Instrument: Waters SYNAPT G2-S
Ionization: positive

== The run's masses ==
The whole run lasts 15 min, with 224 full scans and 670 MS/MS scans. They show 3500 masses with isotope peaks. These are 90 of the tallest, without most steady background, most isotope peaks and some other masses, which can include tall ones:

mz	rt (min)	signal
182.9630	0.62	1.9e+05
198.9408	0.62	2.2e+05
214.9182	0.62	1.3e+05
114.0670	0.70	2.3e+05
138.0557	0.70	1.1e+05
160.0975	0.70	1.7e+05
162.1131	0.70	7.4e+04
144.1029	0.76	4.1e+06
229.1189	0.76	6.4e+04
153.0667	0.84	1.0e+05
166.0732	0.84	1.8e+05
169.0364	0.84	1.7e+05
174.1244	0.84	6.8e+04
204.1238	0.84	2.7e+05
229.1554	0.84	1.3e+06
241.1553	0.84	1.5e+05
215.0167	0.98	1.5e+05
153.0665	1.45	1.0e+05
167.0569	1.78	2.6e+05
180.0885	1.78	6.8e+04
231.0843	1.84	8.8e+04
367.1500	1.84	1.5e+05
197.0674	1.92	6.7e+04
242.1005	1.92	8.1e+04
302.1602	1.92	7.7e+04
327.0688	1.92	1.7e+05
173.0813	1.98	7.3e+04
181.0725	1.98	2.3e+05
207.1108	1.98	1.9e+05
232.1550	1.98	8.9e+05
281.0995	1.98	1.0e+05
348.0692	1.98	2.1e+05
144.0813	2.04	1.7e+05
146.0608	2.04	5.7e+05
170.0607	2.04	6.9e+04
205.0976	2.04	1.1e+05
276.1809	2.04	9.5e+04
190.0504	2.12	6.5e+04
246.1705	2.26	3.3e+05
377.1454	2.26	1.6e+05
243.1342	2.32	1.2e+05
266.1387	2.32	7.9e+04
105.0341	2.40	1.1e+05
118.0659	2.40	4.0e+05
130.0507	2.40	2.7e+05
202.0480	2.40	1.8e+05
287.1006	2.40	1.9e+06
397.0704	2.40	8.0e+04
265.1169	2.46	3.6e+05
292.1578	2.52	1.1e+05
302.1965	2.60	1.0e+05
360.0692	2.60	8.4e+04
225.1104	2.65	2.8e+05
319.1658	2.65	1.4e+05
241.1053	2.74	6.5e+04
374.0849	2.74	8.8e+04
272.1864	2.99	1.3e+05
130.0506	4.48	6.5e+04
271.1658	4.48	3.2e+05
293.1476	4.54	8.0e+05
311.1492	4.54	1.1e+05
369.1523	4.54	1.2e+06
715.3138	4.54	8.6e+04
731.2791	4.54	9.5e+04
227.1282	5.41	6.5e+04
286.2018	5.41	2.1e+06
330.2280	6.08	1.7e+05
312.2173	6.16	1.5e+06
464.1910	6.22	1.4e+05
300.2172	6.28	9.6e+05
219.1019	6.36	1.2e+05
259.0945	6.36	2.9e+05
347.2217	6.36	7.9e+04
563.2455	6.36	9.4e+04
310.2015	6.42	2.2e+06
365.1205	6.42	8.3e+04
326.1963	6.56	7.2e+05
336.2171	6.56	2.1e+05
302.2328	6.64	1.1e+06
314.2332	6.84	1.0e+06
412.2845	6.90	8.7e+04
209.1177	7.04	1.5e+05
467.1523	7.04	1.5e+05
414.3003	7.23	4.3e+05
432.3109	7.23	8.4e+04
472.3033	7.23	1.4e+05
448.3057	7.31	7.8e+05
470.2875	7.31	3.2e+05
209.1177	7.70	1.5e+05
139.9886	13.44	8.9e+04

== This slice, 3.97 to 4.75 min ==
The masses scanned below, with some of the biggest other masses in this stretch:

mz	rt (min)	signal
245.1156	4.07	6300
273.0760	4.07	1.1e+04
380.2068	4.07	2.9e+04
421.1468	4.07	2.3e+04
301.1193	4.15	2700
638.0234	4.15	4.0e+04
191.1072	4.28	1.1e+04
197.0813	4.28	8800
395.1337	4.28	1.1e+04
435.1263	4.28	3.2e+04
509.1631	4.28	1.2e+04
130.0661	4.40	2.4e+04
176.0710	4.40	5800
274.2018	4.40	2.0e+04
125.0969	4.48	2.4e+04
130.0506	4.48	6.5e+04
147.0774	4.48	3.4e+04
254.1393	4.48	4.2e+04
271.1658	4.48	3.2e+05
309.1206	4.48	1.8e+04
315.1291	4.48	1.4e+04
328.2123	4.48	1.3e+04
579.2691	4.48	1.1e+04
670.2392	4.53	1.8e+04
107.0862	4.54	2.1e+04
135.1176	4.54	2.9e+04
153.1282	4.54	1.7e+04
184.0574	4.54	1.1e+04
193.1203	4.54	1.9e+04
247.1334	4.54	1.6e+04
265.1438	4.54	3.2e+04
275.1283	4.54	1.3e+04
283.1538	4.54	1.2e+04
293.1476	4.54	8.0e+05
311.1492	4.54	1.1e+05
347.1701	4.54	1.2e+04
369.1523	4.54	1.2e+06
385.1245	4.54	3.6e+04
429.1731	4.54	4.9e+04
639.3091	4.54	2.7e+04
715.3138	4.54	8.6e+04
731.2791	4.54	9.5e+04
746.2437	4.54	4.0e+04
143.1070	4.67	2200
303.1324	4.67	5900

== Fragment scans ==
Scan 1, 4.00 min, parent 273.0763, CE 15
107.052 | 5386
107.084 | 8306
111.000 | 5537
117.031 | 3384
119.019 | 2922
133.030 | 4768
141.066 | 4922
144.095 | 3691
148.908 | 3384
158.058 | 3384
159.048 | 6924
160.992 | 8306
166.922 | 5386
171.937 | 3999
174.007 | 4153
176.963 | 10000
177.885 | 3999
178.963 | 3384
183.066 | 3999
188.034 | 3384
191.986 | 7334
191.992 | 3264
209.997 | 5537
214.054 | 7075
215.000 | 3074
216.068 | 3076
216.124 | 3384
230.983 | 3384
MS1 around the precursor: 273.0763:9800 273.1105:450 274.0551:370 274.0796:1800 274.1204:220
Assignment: The ion is C15H13O5+. This scan alone may not settle the call. Much of the strong signal is not assigned to this ion.

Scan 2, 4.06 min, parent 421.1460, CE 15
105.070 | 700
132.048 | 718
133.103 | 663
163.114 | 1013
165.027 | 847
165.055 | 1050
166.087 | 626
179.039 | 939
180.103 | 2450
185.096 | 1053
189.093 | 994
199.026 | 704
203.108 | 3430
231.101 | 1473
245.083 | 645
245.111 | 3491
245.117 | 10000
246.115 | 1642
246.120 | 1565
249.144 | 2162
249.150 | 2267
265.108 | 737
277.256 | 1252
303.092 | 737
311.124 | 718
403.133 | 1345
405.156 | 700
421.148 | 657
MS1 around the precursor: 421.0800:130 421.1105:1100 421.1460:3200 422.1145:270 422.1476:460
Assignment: C19H26NaO9+; most likely C19H26O9 as [M+Na]+. No structure assigned. This scan alone may not settle the call. (p = 0.75).
Fragment ions: m/z 421.148 precursor | m/z 403.133 C19H24NaO8+ (loss of H2O) | m/z 311.124 C17H20NaO4+ | m/z 265.108 C14H17O5+ | m/z 249.150 C15H21O3+ | m/z 249.144 C13H22NaO3+ | m/z 245.083 C14H13O4+ | m/z 203.108 C13H15O2+ | m/z 199.026 C8H7O6+ | m/z 189.093 C12H13O2+ | m/z 185.096 C13H13O+ | m/z 165.055 C9H9O3+ | m/z 105.070 C8H9+

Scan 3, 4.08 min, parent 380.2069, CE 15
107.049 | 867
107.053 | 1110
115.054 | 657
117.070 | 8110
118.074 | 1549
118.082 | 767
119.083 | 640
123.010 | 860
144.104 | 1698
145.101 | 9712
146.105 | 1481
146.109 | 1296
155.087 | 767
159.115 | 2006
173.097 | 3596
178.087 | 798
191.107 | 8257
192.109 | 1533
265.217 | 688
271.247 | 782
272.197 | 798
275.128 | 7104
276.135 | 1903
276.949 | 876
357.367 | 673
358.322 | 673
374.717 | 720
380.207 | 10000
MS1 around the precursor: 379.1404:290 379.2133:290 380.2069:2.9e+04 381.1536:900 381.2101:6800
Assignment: Tentative composition C20H30NO6+. (p = 0.79).
Fragment ions: m/z 380.207 precursor | m/z 275.128 C16H19O4+ | m/z 265.217 C17H29O2+ | m/z 191.107 C12H15O2+ | m/z 178.087 C10H12NO2+ | m/z 173.097 C12H13O+ | m/z 155.087 C12H11+ | m/z 145.101 C11H13+ | m/z 117.070 C9H9+ | m/z 115.054 C9H7+ | m/z 107.049 C7H7O+

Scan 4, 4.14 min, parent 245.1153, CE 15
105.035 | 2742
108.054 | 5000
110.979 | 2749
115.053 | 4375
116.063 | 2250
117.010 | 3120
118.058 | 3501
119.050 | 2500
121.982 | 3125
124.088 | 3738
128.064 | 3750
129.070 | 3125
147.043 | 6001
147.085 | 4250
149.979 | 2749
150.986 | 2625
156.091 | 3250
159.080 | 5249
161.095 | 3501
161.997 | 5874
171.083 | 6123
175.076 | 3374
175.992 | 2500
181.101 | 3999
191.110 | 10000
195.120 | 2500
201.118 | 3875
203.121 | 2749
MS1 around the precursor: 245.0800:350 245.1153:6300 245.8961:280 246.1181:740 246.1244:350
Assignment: Tentative composition C13H18NaO3+. This ion alone may not settle the call. Much of the strong signal is not assigned to this ion.

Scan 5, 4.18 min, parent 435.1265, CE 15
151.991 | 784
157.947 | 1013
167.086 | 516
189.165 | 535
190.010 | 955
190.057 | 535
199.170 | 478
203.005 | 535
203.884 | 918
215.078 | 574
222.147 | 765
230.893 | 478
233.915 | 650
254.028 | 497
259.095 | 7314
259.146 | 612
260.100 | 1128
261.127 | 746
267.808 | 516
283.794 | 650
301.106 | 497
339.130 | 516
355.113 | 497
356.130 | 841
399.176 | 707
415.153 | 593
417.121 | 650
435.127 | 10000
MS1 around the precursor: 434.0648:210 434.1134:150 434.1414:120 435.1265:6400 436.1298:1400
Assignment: C19H24NaO10+; most likely C19H24O10 as [M+Na]+. No structure assigned. This scan alone may not settle the call. (p = 0.71).
Fragment ions: m/z 435.127 precursor | m/z 355.113 C18H20NaO6+ (loss of CH4O4) | m/z 261.127 C17H18NaO+ | m/z 259.095 C13H16NaO4+ | m/z 215.078 C6H15O8+ | m/z 189.165 C14H21+ | m/z 167.086 C13H11+

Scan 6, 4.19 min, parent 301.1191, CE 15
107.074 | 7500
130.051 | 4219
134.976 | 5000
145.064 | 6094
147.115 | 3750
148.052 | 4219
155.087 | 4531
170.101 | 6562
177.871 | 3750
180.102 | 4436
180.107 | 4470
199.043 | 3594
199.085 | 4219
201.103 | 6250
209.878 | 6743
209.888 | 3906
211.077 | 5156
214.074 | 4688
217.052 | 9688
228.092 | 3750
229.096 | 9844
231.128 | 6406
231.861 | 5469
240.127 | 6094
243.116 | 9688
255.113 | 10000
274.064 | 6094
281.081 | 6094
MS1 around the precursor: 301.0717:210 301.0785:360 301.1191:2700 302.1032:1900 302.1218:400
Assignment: Tentative composition C16H17N2O4+. This scan alone may not settle the call.

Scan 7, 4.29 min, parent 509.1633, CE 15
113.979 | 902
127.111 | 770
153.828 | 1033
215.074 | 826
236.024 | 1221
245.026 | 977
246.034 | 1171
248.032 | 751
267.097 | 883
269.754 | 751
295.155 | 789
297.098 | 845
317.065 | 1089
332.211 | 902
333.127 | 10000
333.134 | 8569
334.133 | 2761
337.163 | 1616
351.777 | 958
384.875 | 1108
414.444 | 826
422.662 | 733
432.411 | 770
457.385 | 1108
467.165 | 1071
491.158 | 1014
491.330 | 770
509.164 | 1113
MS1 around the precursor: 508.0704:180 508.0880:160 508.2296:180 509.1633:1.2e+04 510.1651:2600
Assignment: Tentative composition C22H30NaO12+. This scan alone may not settle the call. Much of the strong signal is not assigned to this ion.

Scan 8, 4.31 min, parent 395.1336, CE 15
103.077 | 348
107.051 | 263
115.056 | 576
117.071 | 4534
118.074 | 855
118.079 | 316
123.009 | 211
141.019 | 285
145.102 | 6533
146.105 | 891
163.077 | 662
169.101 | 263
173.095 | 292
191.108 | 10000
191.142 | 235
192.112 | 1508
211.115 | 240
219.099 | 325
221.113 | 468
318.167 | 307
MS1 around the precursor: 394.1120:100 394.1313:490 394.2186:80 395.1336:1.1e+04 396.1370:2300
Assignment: Tentative composition C19H23O9+. (p = 0.76).
Fragment ions: m/z 191.108 C12H15O2+ | m/z 145.102 C11H13+ | m/z 117.071 C9H9+

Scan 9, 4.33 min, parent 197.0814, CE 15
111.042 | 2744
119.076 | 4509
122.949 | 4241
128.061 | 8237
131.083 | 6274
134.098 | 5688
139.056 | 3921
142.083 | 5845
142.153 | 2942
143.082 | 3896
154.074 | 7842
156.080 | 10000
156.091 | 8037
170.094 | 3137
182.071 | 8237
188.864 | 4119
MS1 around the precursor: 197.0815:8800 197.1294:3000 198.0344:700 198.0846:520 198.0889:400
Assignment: Tentative composition C10H13O4+. This scan alone may not settle the call. Much of the strong signal is not assigned to this ion.

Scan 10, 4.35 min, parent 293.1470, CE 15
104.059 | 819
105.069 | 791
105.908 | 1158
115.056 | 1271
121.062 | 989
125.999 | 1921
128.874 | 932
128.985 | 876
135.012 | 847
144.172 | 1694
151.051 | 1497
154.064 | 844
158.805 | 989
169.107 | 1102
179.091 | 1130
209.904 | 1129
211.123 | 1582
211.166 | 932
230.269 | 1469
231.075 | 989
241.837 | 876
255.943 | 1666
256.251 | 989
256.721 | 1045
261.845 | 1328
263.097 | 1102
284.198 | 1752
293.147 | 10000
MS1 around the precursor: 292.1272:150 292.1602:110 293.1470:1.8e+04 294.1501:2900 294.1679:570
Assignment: The ion is C13H22N2NaO4+. This scan alone may not settle the call. Much of the strong signal is not assigned to this ion.

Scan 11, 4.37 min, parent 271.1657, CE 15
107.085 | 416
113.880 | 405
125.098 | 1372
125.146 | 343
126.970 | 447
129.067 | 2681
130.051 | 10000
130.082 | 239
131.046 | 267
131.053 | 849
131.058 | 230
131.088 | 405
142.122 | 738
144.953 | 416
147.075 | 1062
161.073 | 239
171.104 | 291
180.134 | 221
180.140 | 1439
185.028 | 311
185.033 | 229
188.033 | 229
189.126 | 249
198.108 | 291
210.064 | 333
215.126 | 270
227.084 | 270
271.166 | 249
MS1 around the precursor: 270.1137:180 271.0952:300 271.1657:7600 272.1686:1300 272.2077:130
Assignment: Comes out with scan 10, and together they fit one molecule, C13H22N2O4, as [M+Na]+ there and [M+H]+ here. The ion is then C13H23N2O4+.
Fragment ions: m/z 271.166 precursor | m/z 147.075 C5H11N2O3+ | m/z 142.122 C8H16NO+ | m/z 130.051 C5H8NO3+ | m/z 129.067 C5H9N2O2+ | m/z 107.085 C8H11+

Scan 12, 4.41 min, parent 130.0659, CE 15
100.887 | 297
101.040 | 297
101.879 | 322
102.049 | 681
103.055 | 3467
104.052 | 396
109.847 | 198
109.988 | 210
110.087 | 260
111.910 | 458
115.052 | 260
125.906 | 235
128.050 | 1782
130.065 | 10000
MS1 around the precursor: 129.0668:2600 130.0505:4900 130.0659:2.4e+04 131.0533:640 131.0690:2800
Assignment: The ion is C9H8N+. This scan alone may not settle the call. (p = 0.98).
Fragment ions: m/z 130.065 precursor | m/z 103.055 C8H7+ (loss of HCN) | m/z 101.040 C8H5+ (loss of CH3N)

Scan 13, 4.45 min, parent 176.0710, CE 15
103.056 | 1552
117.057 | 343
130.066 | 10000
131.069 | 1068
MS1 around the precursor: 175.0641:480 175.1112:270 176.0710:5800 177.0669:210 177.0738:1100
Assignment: Tentatively Indole-3-acetic acid, O=C(O)Cc1c[nH]c2ccccc12 (C10H9NO2, [M+H]+). (p = 0.56).
Chance of each structure for C10H9NO2 [M+H]+: Indole-3-acetic acid, O=C(O)Cc1c[nH]c2ccccc12 0.56 | something else 0.44
Fragment ions: m/z 130.066 C9H8N+ (loss of CH2O2) | m/z 103.056 C8H7+ (loss of C2H3NO2)

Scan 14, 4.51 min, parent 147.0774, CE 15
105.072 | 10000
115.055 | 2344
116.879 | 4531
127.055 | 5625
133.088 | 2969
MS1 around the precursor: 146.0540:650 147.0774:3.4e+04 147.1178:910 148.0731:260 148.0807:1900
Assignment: Tentative composition C5H11N2O3+. May be an in-source fragment. Much of the strong signal is not assigned to this ion.

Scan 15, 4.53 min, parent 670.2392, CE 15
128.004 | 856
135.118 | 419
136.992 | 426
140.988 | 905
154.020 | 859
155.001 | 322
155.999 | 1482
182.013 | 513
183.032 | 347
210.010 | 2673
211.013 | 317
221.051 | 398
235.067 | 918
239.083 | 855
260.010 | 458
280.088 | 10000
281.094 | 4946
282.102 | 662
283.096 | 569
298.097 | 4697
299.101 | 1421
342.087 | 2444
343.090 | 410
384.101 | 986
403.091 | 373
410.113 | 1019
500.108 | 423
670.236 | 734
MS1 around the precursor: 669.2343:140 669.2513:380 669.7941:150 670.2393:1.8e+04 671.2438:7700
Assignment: Formula candidates: C27H46NO14P2+, score 0.39. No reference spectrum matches.

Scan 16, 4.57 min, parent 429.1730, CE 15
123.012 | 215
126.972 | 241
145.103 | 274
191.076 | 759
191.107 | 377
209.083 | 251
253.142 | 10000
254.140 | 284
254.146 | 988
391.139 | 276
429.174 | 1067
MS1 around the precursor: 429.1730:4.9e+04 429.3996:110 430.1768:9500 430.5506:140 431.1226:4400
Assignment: The ion is C18H30NaO10+. This scan alone may not settle the call. (p = 0.96).
Fragment ions: m/z 429.174 precursor | m/z 253.142 C12H22NaO4+

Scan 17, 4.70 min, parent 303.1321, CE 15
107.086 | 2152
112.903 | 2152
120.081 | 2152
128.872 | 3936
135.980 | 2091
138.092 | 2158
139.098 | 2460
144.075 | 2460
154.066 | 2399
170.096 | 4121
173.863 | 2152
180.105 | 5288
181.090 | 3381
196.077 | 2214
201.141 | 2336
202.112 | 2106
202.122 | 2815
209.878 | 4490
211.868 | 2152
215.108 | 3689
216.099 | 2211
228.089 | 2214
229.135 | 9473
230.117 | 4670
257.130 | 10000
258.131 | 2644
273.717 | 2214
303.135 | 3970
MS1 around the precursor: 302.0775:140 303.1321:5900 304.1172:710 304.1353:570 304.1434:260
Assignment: C14H20N2NaO4+; most likely C14H20N2O4 as [M+Na]+. No structure assigned. This ion alone may not settle the call. (p = 0.75).
Fragment ions: m/z 303.135 precursor | m/z 229.135 C14H17N2O+ | m/z 216.099 C11H15NNaO2+ (loss of C3H5NO2) | m/z 215.108 C14H15O2+ | m/z 196.077 C13H10NO+ | m/z 170.096 C12H12N+ | m/z 154.066 C11H8N+ | m/z 138.092 C8H12NO+ | m/z 120.081 C8H10N+ | m/z 107.086 C8H11+

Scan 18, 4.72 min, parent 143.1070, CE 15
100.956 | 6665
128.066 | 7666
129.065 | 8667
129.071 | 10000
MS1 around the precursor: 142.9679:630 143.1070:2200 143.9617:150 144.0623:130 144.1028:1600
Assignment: Tentative composition C8H15O2+. Much of the strong signal is not assigned to this ion.

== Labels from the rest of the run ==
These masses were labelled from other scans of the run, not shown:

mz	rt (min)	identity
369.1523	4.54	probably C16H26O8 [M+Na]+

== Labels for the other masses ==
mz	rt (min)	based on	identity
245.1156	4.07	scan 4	tentatively C13H18NaO3+ (the spectrum may be mixed)
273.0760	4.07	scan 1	probably C15H13O5+ (the spectrum may be mixed)
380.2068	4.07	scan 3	tentatively C20H30NO6+
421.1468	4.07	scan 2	probably C19H26O9 [M+Na]+
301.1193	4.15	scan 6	tentatively C16H17N2O4+
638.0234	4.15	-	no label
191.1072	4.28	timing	probably an in-source fragment of the molecule that gives 395.1337 (tentatively C19H23O9+)
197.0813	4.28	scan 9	tentatively C10H13O4+ (the spectrum may be mixed)
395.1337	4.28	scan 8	tentatively C19H23O9+
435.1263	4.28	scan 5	probably C19H24O10 [M+Na]+
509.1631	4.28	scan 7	tentatively C22H30NaO12+ (the spectrum may be mixed)
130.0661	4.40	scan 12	probably C9H8N+
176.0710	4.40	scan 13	tentatively Indole-3-acetic acid, C10H9NO2 [M+H]+
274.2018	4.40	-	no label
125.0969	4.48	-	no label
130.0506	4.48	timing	probably an in-source fragment of the molecule that gives 271.1658 (C13H22N2O4)
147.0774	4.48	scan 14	tentatively C5H11N2O3+ (the spectrum may be mixed)
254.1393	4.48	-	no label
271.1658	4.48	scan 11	probably C13H22N2O4 [M+H]+
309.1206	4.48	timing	probably [M+K]+ of the molecule that gives 271.1658 (C13H22N2O4)
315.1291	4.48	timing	probably [M+2Na-H]+ of the molecule that gives 271.1658 (C13H22N2O4)
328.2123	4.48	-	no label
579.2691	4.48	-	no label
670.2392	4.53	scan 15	no label
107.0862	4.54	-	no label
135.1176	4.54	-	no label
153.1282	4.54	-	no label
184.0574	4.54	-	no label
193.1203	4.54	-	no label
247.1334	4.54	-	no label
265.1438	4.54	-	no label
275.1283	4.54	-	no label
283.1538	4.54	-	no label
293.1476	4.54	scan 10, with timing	probably [M+Na]+ of the molecule that gives 271.1658 (C13H22N2O4)
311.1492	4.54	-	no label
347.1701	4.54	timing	probably [M+H]+ of the molecule that gives 369.1523 (C16H26O8)
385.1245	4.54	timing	probably [M+K]+ of the molecule that gives 369.1523 (C16H26O8)
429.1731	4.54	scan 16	probably C18H30NaO10+
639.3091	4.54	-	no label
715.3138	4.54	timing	probably [2M+Na]+ of the molecule that gives 369.1523 (C16H26O8)
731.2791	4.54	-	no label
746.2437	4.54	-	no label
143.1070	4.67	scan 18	tentatively C8H15O2+ (the spectrum may be mixed)
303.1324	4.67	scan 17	probably C14H20N2O4 [M+Na]+

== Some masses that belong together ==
- At 4.48 min, 5 masses probably come from one molecule, C13H22N2O4: 271.1658 [M+H]+, 293.1476 [M+Na]+, 309.1206 [M+K]+, 315.1291 [M+2Na-H]+ and 130.0506 fragment.
- At 4.54 min, 4 masses probably come from one molecule, C16H26O8: 369.1523 [M+Na]+, 347.1701 [M+H]+, 385.1245 [M+K]+ and 715.3138 [2M+Na]+.